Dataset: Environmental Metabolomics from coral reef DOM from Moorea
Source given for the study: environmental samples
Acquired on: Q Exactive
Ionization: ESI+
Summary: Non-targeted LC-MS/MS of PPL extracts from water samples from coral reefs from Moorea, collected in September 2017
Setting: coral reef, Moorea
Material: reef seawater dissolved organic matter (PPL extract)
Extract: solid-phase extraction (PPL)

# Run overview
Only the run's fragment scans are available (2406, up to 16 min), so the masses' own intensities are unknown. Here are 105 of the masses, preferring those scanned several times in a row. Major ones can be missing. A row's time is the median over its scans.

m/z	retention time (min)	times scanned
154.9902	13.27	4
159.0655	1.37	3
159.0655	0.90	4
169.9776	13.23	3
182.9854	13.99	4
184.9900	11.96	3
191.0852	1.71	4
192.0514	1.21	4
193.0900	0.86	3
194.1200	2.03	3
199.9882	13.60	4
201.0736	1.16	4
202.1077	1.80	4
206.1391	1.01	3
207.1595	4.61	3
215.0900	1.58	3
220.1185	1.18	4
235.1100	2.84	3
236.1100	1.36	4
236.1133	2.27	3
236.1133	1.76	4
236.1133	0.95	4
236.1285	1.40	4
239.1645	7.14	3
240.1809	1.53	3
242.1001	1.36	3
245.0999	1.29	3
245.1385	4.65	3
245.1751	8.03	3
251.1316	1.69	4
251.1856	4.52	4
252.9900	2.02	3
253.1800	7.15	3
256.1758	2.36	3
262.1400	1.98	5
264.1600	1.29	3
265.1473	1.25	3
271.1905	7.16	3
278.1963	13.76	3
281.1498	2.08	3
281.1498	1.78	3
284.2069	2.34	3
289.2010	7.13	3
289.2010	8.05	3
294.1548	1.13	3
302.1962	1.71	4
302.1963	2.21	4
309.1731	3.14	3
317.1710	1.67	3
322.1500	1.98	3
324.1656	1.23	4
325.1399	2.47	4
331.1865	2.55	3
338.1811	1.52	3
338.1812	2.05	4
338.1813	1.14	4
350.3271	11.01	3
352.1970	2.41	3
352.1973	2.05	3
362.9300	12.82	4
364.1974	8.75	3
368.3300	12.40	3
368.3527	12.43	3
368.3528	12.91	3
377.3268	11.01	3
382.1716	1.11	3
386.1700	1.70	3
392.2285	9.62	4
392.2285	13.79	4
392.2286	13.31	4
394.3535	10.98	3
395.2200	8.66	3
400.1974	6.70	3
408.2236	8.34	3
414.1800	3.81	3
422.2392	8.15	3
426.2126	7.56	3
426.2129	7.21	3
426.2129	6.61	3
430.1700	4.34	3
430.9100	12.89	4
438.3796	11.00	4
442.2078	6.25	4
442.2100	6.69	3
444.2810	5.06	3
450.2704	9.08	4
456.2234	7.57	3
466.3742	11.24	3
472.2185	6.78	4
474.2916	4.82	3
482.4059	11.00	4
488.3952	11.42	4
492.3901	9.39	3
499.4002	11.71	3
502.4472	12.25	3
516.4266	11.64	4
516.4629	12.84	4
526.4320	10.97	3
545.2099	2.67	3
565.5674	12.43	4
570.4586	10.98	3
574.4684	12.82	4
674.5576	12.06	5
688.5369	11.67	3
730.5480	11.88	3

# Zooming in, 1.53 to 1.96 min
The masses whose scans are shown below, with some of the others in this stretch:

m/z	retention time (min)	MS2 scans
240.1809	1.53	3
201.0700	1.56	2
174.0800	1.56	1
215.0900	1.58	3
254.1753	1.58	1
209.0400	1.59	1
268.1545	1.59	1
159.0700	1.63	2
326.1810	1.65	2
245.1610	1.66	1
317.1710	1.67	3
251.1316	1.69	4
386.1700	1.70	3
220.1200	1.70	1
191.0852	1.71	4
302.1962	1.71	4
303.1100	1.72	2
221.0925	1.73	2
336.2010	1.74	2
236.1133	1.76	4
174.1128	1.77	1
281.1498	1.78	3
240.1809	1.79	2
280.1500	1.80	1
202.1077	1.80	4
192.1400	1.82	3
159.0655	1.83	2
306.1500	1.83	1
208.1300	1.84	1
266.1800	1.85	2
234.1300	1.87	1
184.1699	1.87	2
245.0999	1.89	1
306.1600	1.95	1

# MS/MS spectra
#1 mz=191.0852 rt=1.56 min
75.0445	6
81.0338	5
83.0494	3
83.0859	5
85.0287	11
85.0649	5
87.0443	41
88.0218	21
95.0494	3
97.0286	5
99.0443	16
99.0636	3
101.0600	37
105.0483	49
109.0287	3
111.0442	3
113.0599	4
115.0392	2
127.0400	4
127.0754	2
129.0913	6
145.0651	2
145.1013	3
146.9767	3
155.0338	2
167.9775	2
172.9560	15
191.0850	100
C7H15N2O2S+; most likely C7H14N2O2S as [M+H]+. No structure assigned. Estimated probability 0.79.

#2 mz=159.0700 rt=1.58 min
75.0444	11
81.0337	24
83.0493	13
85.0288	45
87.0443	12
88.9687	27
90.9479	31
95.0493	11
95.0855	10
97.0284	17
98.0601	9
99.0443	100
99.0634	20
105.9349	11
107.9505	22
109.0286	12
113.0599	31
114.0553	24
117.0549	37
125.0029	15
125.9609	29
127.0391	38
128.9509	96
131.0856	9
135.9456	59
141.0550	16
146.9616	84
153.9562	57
Reads as inorganic or metal-containing ion. A better scan would help confirm this. Estimated probability 0.78.

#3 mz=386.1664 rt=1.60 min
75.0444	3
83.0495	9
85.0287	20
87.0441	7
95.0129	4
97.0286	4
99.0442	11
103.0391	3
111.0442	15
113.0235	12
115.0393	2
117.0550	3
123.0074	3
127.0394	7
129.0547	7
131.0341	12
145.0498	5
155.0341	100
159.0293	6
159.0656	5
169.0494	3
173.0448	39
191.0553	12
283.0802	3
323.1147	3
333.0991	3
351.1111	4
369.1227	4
C14H28NO11+; most likely C14H24O11 as [M+NH4]+. No structure assigned. Estimated probability 1.00.

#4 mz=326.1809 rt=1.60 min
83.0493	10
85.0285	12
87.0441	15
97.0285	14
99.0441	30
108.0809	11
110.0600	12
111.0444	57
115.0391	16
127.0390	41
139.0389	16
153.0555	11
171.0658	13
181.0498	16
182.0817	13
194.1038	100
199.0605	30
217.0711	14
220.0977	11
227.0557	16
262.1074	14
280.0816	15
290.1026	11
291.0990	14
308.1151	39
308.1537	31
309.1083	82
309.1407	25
Best ion formula, uncertain: C13H28NO8+. The call may need more than this one scan.

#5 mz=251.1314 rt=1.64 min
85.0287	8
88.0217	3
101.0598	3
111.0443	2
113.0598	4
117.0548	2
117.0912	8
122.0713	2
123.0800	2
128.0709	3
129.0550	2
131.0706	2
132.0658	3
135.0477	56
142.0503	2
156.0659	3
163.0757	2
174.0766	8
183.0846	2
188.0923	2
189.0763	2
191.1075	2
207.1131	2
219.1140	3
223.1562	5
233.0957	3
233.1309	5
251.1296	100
Formula candidates: C11H23O4S+, score 0.30. Fragments with one fitting formula: 117.0912 C6H13O2+, 101.0598 C5H9O2+.

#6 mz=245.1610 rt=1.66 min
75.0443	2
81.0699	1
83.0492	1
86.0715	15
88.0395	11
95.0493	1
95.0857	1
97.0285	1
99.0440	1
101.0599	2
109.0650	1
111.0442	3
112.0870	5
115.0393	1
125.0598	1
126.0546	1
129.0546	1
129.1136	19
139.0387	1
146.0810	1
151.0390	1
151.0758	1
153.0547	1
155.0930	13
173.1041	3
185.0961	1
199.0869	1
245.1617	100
C10H21N4O3+; most likely C10H20N4O3 as [M+H]+. No structure assigned. Estimated probability 0.73.

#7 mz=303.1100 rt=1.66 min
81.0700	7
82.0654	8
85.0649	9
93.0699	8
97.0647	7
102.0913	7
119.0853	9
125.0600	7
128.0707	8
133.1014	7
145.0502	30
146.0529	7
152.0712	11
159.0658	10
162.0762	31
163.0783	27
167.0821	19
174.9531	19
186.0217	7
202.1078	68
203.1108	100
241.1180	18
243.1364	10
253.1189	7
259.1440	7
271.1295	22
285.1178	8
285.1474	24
Fragments with one fitting formula: 167.0821 C8H11N2O2+, 162.0762 C6H12NO4+, 159.0658 C7H11O4+, 152.0712 C8H10NO2+, 119.0853 C9H11+.

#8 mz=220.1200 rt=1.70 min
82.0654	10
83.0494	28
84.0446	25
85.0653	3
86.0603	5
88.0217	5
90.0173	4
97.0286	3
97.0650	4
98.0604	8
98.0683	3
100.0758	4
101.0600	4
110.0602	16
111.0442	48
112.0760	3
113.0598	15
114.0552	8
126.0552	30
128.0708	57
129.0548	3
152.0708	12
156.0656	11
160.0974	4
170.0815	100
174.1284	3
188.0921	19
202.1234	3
Fragments with one fitting formula: 152.0708 C8H10NO2+, 128.0708 C6H10NO2+, 113.0598 C6H9O2+, 84.0446 C4H6NO+, 83.0494 C5H7O+.

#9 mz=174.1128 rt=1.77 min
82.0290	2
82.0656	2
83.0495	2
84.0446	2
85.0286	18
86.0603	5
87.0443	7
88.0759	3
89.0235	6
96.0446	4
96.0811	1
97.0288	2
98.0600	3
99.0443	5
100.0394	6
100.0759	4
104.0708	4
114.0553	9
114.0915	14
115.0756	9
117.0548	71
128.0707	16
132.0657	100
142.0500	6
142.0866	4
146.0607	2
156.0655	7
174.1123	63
C8H16NO3+; most likely C8H15NO3 as [M+H]+. No structure assigned. Estimated probability 0.89.

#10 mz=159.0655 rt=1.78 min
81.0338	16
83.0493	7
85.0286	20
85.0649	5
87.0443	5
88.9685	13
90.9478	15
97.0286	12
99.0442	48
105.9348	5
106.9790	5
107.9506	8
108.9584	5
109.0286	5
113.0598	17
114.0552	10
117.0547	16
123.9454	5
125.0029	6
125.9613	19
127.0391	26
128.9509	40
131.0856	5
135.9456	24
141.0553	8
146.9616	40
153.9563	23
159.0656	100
C7H11O4+; most likely C7H10O4 as [M+H]+. No structure assigned.

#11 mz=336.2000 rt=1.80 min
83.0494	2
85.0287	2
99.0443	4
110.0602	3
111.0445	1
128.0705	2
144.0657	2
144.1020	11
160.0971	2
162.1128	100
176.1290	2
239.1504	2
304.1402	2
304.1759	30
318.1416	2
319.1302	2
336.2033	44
Fragments with one fitting formula: 162.1128 C7H16NO3+, 144.1020 C7H14NO2+.

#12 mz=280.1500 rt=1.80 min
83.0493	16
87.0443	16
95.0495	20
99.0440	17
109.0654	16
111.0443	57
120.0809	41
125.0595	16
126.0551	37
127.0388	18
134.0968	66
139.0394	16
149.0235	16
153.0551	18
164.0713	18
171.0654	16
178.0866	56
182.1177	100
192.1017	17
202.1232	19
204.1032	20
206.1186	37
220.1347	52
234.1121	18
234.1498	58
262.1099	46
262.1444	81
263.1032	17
Fragments with one fitting formula: 134.0968 C9H12N+, 127.0388 C6H7O3+, 109.0654 C7H9O+, 99.0440 C5H7O2+, 95.0495 C6H7O+.

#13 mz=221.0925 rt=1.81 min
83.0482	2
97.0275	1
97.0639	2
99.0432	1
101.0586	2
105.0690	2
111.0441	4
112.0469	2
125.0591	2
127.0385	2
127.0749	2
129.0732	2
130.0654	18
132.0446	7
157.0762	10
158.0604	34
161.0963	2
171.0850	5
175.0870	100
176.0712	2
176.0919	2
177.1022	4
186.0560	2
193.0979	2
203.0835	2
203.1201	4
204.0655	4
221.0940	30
[M+H]+ of C11H12N2O3; best candidate, uncertain: Oxindolylalanine, NC(CC1C(=O)Nc2ccccc21)C(=O)O. Estimated probability 0.63.
Chance of each structure for C11H12N2O3 [M+H]+: 0.63 Oxindolylalanine, NC(CC1C(=O)Nc2ccccc21)C(=O)O; 0.04 O=C(O)C1CC2c3ccccc3NOC2N1; 0.04 2-(3-amino-2-oxo-3,4-dihydro-1H-quinolin-4-yl)acetic acid, NC1C(=O)Nc2ccccc2C1CC(=O)O; 0.03 O=C(O)C1CC2(O)c3ccccc3NC2N1; 0.26 none of these

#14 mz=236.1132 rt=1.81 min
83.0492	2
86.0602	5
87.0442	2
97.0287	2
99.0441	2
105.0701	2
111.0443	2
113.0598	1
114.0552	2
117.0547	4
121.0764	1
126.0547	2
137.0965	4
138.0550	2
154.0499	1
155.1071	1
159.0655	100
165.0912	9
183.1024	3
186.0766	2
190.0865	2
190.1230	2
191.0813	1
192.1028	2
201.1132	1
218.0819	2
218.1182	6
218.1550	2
[M+NH4]+ of C9H14O6, probably triacetin, CC(=O)OCC(COC(C)=O)OC(C)=O. Estimated probability 0.79.
Chance of each structure for C9H14O6 [M+NH4]+: 0.79 triacetin, CC(=O)OCC(COC(C)=O)OC(C)=O; 0.04 1,1-diacetyloxypropan-2-yl acetate, CC(=O)OC(C)C(OC(C)=O)OC(C)=O; 0.17 none of these

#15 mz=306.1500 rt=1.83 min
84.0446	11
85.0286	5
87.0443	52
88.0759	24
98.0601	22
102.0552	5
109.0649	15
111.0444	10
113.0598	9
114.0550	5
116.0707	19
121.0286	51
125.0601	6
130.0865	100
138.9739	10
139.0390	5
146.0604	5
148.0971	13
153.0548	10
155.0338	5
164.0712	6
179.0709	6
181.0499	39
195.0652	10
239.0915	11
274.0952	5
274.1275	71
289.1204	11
Fragments with one fitting formula: 130.0865 C6H12NO2+, 116.0707 C5H10NO2+, 98.0601 C5H8NO+, 88.0759 C4H10NO+, 87.0443 C4H7O2+.

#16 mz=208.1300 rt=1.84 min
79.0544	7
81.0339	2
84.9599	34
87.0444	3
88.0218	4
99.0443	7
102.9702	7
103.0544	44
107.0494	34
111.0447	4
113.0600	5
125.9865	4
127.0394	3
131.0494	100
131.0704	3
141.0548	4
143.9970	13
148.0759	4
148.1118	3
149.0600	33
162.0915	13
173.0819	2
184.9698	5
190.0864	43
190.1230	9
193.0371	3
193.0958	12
Fragments with one fitting formula: 99.0443 C5H7O2+.

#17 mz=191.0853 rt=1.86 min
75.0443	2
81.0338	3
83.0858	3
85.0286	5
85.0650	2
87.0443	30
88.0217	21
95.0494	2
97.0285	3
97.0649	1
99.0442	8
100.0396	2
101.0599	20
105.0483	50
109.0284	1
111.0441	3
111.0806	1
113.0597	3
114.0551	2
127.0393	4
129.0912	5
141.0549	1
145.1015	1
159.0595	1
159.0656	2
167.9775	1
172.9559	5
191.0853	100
C7H15N2O2S+; most likely C7H14N2O2S as [M+H]+. No structure assigned. Estimated probability 0.81.

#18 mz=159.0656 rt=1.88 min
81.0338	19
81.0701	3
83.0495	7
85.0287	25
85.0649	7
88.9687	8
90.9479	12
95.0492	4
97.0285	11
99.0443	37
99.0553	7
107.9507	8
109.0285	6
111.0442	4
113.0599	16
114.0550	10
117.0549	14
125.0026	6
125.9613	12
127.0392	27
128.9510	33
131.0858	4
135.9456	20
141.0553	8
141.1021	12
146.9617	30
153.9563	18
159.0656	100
C7H11O4+; most likely C7H10O4 as [M+H]+. No structure assigned. Estimated probability 0.90.

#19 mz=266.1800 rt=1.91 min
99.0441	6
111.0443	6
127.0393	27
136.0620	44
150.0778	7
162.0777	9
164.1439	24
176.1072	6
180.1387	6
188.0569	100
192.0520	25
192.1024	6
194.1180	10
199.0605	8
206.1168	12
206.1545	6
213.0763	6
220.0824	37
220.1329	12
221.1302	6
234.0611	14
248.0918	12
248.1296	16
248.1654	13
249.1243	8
No confident match or formula.

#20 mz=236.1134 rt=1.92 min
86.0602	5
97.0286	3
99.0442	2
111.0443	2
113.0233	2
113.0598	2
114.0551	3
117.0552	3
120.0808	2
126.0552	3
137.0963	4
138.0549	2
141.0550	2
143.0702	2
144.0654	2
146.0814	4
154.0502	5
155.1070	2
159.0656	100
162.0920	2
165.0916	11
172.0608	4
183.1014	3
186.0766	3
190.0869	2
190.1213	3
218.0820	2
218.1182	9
[M+NH4]+ of C9H14O6, probably triacetin, CC(=O)OCC(COC(C)=O)OC(C)=O. Estimated probability 0.78.
Chance of each structure for C9H14O6 [M+NH4]+: 0.78 triacetin, CC(=O)OCC(COC(C)=O)OC(C)=O; 0.04 1,1-diacetyloxypropan-2-yl acetate, CC(=O)OC(C)C(OC(C)=O)OC(C)=O; 0.18 none of these

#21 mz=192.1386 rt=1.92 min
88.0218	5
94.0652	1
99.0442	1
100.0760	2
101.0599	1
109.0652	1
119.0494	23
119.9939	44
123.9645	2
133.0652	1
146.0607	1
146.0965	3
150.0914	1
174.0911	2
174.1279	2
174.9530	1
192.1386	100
Best ion formula, uncertain: C12H18NO+. A better scan would help confirm this.

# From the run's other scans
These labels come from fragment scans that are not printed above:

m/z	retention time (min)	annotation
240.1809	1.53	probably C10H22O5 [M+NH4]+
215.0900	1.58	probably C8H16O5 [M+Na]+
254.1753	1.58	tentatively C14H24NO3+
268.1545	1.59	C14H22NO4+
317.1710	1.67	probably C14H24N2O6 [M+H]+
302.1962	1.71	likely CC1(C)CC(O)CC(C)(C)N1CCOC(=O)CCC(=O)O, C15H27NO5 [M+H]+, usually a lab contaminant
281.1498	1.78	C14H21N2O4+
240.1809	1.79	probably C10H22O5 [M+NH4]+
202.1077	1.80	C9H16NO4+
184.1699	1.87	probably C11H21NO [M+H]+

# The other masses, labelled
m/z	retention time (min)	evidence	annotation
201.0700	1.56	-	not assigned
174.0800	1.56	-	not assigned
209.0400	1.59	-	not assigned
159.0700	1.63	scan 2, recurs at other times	probably an inorganic or metal-containing ion (perhaps background, or a peak's tail)
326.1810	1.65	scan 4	tentatively C13H28NO8+
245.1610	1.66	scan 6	probably C10H20N4O3 [M+H]+
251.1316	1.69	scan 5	not assigned
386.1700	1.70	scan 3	probably C14H24O11 [M+NH4]+
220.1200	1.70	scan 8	not assigned
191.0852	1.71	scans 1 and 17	probably C7H14N2O2S [M+H]+
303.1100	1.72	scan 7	not assigned
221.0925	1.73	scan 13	tentatively Oxindolylalanine, C11H12N2O3 [M+H]+
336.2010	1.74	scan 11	not assigned
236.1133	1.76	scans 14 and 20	likely triacetin, C9H14O6 [M+NH4]+
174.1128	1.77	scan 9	probably C8H15NO3 [M+H]+
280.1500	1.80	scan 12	not assigned
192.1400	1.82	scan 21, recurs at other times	tentatively C12H18NO+ (perhaps background, or a peak's tail)
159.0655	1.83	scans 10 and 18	probably C7H10O4 [M+H]+
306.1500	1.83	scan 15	not assigned
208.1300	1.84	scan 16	not assigned
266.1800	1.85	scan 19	not assigned
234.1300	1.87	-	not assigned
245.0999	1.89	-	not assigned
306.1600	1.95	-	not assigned